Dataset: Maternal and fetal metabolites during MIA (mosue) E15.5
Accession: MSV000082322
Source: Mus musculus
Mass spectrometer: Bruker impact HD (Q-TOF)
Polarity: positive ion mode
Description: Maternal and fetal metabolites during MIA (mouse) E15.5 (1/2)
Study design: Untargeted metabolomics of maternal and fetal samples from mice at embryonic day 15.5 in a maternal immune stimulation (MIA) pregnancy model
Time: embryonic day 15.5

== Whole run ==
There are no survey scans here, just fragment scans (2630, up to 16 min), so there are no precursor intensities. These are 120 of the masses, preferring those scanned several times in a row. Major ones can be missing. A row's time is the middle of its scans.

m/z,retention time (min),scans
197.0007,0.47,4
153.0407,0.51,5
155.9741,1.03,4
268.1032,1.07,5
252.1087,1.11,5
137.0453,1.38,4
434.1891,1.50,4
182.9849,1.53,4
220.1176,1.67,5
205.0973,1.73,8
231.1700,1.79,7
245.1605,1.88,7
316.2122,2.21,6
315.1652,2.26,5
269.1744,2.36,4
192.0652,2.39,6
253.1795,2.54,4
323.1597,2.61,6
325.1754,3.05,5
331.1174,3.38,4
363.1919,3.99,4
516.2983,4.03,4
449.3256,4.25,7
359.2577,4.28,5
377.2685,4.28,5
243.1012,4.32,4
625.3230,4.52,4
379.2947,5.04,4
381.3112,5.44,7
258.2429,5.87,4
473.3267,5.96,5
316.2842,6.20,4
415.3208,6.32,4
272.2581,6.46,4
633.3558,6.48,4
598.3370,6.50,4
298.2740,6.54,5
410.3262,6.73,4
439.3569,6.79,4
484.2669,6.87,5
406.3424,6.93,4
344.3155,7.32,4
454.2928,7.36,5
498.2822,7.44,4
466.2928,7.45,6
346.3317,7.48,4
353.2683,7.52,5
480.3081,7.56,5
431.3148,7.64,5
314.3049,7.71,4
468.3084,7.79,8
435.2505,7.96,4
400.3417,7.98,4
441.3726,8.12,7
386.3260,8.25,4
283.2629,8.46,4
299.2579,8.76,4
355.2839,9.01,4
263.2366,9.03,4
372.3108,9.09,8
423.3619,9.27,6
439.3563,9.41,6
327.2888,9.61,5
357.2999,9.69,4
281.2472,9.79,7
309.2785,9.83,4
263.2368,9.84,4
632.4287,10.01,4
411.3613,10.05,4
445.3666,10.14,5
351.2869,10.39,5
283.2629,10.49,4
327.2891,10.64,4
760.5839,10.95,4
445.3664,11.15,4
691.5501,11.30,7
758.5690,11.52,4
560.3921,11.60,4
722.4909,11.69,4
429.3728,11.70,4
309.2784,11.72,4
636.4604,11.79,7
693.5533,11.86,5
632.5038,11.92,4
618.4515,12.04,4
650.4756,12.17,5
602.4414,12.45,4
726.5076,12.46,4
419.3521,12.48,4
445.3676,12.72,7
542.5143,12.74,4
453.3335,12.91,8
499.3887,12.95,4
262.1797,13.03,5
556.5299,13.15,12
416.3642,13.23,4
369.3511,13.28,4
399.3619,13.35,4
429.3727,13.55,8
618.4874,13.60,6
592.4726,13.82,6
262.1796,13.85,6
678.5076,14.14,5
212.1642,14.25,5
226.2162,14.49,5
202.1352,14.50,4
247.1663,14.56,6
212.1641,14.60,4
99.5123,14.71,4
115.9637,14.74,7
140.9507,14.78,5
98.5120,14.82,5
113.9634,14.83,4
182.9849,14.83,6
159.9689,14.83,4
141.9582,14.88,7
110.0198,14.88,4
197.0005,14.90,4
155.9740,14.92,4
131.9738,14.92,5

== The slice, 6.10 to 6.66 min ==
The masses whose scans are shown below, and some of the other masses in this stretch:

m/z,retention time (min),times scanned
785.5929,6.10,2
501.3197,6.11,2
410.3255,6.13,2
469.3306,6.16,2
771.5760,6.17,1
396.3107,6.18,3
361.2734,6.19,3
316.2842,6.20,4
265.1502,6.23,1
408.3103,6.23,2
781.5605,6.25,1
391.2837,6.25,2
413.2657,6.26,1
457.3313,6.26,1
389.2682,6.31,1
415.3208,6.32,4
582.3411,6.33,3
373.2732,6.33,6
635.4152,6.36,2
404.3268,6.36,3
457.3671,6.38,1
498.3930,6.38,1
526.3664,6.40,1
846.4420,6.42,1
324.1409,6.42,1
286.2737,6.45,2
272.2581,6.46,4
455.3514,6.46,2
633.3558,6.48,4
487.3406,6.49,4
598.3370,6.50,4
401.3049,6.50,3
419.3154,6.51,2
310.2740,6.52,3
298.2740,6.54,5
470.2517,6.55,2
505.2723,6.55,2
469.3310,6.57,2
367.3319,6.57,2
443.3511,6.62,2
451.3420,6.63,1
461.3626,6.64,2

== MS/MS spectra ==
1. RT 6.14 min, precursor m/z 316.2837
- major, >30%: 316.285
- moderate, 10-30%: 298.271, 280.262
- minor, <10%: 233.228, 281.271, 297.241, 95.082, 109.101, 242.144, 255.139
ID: Composition C18H38NO3+; not identified further. This scan alone may not settle the call.

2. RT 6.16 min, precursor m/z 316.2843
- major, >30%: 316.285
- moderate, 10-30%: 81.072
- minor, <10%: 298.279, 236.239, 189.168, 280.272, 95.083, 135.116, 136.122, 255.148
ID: Ion formula probably C18H38NO3+.

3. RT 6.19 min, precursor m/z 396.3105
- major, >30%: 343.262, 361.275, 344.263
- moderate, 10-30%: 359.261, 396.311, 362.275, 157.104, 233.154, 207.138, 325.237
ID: Composition C23H42NO4+; not identified further.

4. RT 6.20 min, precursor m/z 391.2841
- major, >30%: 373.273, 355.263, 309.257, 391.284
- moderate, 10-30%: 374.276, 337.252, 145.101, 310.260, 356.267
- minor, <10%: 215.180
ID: Losses: H2O (water) to 373.273, H4O2 (two waters) to 355.263. Level 3: C24H38O4 | [M+H]+ | 12-Ketolithocholic acid or isomer | C12CCC3C(CC(=O)C4(C)C(C(C)CCC(=O)O)CCC34)C1(C)CCC(O)C2

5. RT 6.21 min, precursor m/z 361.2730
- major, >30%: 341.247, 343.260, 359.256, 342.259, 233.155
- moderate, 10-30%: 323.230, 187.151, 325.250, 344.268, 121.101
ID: Composition C23H37O3+; not identified further.

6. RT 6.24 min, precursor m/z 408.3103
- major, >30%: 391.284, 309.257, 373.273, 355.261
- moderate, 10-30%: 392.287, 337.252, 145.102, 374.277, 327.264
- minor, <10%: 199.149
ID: Peaks explained: 391.284 C24H39O4+, 309.257 C23H33+. Tentatively 12-Ketolithocholic acid, CC(CCC(=O)O)C1CCC2C3CCC4CC(O)CCC4(C)C3CC(=O)C12C (C24H38O4, [M+NH4]+). Confidence 0.55. Likely class: Steroids and steroid derivatives.
Possible structures for C24H38O4 [M+NH4]+ (probability): 12-Ketolithocholic acid, CC(CCC(=O)O)C1CCC2C3CCC4CC(O)CCC4(C)C3CC(=O)C12C: 55%; 7beta-Hydroxy-12-oxo-5beta-cholan-24-oic Acid, CC(CCC(=O)O)C1CCC2C3C(O)CC4CCCCC4(C)C3CC(=O)C12C: 7%; 3a,7k-chenodeoxy-cholic-acid, CC(CCC(=O)O)C1CCC2C3C(=O)CC4CC(O)CCC4(C)C3CCC12C: 6%; something else: 32%

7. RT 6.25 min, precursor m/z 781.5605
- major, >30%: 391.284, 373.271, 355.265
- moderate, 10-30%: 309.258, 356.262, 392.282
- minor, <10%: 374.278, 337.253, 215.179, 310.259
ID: Elutes with scan 6, and together they fit one molecule, C24H38O4, as [M+NH4]+ there and [2M+H]+ here. That would make the ion C48H77O8+.

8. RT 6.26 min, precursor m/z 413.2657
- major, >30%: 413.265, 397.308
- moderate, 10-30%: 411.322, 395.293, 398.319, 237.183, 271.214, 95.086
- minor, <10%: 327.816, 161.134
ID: Elutes with scan 6, and the two masses fit one molecule, C24H38O4, as [M+NH4]+ there and [M+Na]+ here. The ion is then C24H38NaO4+.

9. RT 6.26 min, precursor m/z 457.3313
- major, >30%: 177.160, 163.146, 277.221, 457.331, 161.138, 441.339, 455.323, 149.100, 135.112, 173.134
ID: Ion formula probably C29H45O4+. Some main peaks are unassigned, so the spectrum may be mixed.

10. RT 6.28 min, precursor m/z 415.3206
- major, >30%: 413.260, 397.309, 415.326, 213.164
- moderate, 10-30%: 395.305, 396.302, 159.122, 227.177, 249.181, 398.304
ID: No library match. Formula: undetermined. Neutral losses: H2O to 397.309.

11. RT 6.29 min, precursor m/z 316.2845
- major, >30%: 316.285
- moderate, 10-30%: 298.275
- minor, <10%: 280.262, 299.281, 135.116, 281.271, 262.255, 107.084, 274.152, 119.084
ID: Assigned ions: 280.262 C18H34NO+, 135.116 C10H15+, 107.084 C8H11+. C18H38NO3+; most likely C18H37NO3 as [M+H]+. No structure assigned. Confidence 0.82.

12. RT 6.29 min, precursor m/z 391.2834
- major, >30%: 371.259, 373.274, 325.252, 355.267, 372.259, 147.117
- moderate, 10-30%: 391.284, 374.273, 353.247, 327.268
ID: Composition C24H39O4+; not identified further.

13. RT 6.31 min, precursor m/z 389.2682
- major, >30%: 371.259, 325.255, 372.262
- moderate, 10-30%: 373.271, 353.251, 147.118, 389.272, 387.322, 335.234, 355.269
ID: Ion formula probably C24H37O4+. This spectrum alone may not be enough to confirm it.

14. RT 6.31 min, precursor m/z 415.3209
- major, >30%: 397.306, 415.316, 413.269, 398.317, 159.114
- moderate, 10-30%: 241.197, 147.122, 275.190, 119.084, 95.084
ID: Ion formula probably C27H43O3+.

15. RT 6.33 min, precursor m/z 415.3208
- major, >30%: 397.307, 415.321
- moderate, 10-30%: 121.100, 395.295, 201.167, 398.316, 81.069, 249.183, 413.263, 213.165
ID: Fragment formulas: 121.100 C9H13+, 81.069 C6H9+. Composition C27H43O3+; not identified further.

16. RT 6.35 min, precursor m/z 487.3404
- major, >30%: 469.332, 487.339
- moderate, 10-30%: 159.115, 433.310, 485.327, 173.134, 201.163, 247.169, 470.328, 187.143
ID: Fragments: 469.332 C30H45O4+, 433.310 C30H41O2+, 201.163 C15H21+. Ion formula probably C30H47O5+. Confidence 0.87.
Possible structures for C30H46O5 [M+H]+ (probability): Quillaic acid, CC1(C)CCC2(C(=O)O)C(O)CC3(C)C(=CCC4C5(C)CCC(O)C(C)(C=O)C5CCC43C)C2C1: 25%; something else: 75%

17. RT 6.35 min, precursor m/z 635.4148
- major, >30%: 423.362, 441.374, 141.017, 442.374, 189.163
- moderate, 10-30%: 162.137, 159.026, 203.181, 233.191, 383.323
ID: C36H59O9+; most likely C36H58O9 as [M+H]+. No structure assigned.

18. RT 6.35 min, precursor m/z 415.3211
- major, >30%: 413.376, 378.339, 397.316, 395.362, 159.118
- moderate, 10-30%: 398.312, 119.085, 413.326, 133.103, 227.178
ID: Ion formula probably C27H43O3+. Some main peaks are unassigned, so the spectrum may be mixed.

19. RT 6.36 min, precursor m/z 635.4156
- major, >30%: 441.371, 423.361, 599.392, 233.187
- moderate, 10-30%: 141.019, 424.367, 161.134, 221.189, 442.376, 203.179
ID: C36H59O9+; most likely C36H58O9 as [M+H]+. No structure assigned. Confidence 0.72.

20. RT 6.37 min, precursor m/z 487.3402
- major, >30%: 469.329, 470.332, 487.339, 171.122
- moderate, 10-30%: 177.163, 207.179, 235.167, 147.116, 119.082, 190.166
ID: Ion formula probably C30H47O5+. This scan alone may not settle the call. Some main peaks are unassigned, so the spectrum may be mixed.

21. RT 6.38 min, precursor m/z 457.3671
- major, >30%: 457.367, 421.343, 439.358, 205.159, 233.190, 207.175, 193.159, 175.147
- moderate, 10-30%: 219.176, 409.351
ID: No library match. Formula: undetermined.

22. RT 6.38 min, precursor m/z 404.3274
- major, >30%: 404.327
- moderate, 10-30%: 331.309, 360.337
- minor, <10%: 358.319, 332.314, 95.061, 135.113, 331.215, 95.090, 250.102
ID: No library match. Formula: undetermined. Neutral losses: CO2 to 360.337. By mass alone: 135.113 C5H15N2O2+, 95.061 C5H7N2+.

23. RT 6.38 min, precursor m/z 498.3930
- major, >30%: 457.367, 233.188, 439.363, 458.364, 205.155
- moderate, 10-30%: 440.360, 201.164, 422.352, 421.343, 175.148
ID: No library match. Formula: undetermined.

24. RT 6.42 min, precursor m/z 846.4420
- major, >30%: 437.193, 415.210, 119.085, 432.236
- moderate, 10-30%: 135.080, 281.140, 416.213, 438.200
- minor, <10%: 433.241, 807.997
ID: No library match. Formula: undetermined. By mass alone: 135.080 C9H11O+, 119.085 C9H11+.

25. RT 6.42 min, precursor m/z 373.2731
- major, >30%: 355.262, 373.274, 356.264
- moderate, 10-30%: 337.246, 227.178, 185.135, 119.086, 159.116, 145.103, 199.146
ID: Composition C24H37O3+; not identified further. Confidence 1.00.

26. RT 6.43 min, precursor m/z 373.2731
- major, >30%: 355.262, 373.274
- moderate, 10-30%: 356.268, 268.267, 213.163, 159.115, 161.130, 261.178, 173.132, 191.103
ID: Composition C24H37O3+; not identified further. Confidence 1.00.

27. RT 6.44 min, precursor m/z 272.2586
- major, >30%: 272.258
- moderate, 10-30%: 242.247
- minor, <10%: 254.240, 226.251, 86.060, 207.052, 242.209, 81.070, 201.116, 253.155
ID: Composition C16H34NO2+; not identified further. Confidence 0.96.

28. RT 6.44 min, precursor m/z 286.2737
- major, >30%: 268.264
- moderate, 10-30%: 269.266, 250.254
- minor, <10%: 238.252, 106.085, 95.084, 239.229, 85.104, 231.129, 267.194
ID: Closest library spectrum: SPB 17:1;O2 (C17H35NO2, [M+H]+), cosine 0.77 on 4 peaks; too weak to name it. Ranked ion formulas (unconfirmed): C17H36NO2+ 0.49. Neutral losses: H2O to 268.264.

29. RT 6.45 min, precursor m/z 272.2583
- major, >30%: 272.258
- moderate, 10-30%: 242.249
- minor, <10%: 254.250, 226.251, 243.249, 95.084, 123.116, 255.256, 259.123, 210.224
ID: C16H34NO2+; most likely C16H33NO2 as [M+H]+. No structure assigned.

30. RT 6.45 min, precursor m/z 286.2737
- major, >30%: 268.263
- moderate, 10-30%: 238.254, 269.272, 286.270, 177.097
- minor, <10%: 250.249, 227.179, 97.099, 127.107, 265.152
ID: Ion formula probably C17H36NO2+. This spectrum alone may not be enough to confirm it. Confidence 0.62.

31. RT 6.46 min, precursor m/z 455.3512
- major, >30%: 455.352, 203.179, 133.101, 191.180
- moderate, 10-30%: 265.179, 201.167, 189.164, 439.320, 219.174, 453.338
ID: Composition C30H47O3+; not identified further.

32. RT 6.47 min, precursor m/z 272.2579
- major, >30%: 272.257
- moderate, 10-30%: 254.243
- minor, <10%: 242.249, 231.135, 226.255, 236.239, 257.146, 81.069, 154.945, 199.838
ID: Composition C16H34NO2+; not identified further.

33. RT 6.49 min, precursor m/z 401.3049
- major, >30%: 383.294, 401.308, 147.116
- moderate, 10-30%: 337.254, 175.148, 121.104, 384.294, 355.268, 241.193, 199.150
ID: Composition C26H41O3+; not identified further.

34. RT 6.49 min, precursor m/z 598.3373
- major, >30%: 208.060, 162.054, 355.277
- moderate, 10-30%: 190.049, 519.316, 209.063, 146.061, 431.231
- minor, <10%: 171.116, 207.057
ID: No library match. Formula: undetermined. By mass alone: 171.116 C13H15+.

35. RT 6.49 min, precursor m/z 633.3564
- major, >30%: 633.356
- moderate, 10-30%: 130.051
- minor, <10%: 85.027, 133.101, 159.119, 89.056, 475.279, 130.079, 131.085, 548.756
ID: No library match. Formula: undetermined. By mass alone: 133.101 C10H13+, 131.085 C10H11+.

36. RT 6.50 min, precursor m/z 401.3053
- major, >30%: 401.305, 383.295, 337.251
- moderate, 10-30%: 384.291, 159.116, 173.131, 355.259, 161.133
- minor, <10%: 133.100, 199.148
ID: Composition C26H41O3+; not identified further.

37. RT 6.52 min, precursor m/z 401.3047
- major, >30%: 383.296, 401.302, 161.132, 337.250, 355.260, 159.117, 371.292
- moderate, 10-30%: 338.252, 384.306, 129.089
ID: Peaks explained: 161.132 C12H17+, 159.117 C12H15+. Composition C26H41O3+; not identified further.

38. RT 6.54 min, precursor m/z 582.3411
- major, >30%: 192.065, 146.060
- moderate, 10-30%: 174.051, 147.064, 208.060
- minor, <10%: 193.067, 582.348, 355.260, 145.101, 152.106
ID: Fragment formulas: 208.060 C10H10NO4+, 192.065 C10H10NO3+, 146.060 C9H8NO+, 145.101 C11H13+. Ion formula probably C34H48NO7+. Confidence 0.51.

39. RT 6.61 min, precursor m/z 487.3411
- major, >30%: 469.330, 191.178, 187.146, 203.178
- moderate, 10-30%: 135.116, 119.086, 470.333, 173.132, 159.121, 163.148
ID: Peaks explained: 469.330 C30H45O4+, 191.178 C14H23+, 173.132 C13H17+, 163.148 C12H19+, 135.116 C10H15+, 119.086 C9H11+. C30H47O5+; most likely C30H46O5 as [M+H]+. No structure assigned. Confidence 0.78.

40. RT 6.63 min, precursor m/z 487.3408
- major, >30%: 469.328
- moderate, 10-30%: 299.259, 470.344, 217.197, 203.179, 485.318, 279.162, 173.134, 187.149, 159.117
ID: Composition C30H47O5+; not identified further.

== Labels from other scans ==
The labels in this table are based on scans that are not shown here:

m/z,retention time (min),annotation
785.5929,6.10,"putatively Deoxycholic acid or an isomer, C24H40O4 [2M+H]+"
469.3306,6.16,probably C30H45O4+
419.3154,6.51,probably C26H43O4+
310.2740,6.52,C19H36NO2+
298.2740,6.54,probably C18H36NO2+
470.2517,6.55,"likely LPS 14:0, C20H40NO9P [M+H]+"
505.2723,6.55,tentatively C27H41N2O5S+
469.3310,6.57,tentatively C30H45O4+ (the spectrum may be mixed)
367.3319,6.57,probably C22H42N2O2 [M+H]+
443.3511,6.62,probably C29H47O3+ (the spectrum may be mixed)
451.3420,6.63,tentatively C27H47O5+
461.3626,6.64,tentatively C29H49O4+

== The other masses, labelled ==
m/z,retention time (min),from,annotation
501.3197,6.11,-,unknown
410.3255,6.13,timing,probably [M+NH4]+ of the molecule that gives 785.5929 (putatively Deoxycholic acid or an isomer)
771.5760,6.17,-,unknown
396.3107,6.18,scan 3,probably C23H42NO4+
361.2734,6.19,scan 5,probably C23H37O3+
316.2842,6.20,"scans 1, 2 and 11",probably C18H37NO3 [M+H]+
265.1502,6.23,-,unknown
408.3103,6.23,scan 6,"tentatively 12-Ketolithocholic acid, C24H38O4 [M+NH4]+"
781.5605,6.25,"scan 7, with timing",probably [2M+H]+ of the molecule that gives 408.3103 (tentatively 12-Ketolithocholic acid)
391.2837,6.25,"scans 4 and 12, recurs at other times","tentatively 12-Ketolithocholic acid or an isomer, C24H38O4 [M+H]+ (perhaps background, or a peak's tail)"
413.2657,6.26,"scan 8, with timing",probably [M+Na]+ of the molecule that gives 408.3103 (tentatively 12-Ketolithocholic acid)
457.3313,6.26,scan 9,tentatively C29H45O4+ (the spectrum may be mixed)
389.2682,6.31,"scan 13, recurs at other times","tentatively C24H37O4+ (perhaps background, or a peak's tail)"
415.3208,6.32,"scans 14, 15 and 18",tentatively C27H43O3+
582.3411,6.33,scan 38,tentatively C34H48NO7+
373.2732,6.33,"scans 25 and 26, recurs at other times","C24H37O3+ (perhaps background, or a peak's tail)"
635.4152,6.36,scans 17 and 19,probably C36H58O9 [M+H]+
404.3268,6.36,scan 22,unknown
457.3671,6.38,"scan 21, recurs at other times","unknown (perhaps background, or a peak's tail)"
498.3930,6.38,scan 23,unknown
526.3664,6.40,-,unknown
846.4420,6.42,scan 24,unknown
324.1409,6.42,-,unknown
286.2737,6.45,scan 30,tentatively C17H36NO2+
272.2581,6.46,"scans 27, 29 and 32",probably C16H33NO2 [M+H]+
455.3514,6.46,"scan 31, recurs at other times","probably C30H47O3+ (perhaps background, or a peak's tail)"
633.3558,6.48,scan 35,unknown
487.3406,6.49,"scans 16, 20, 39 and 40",probably C30H46O5 [M+H]+
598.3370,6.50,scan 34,unknown
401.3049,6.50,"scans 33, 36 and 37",probably C26H41O3+

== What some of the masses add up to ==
- At 6.10 min, 2 masses probably come from one molecule, putatively Deoxycholic acid or an isomer (C24H40O4): 785.5929 [2M+H]+ and 410.3255 [M+NH4]+.
- At 6.23 min, 3 masses probably come from one molecule, tentatively 12-Ketolithocholic acid (C24H38O4): 408.3103 [M+NH4]+, 413.2657 [M+Na]+ and 781.5605 [2M+H]+.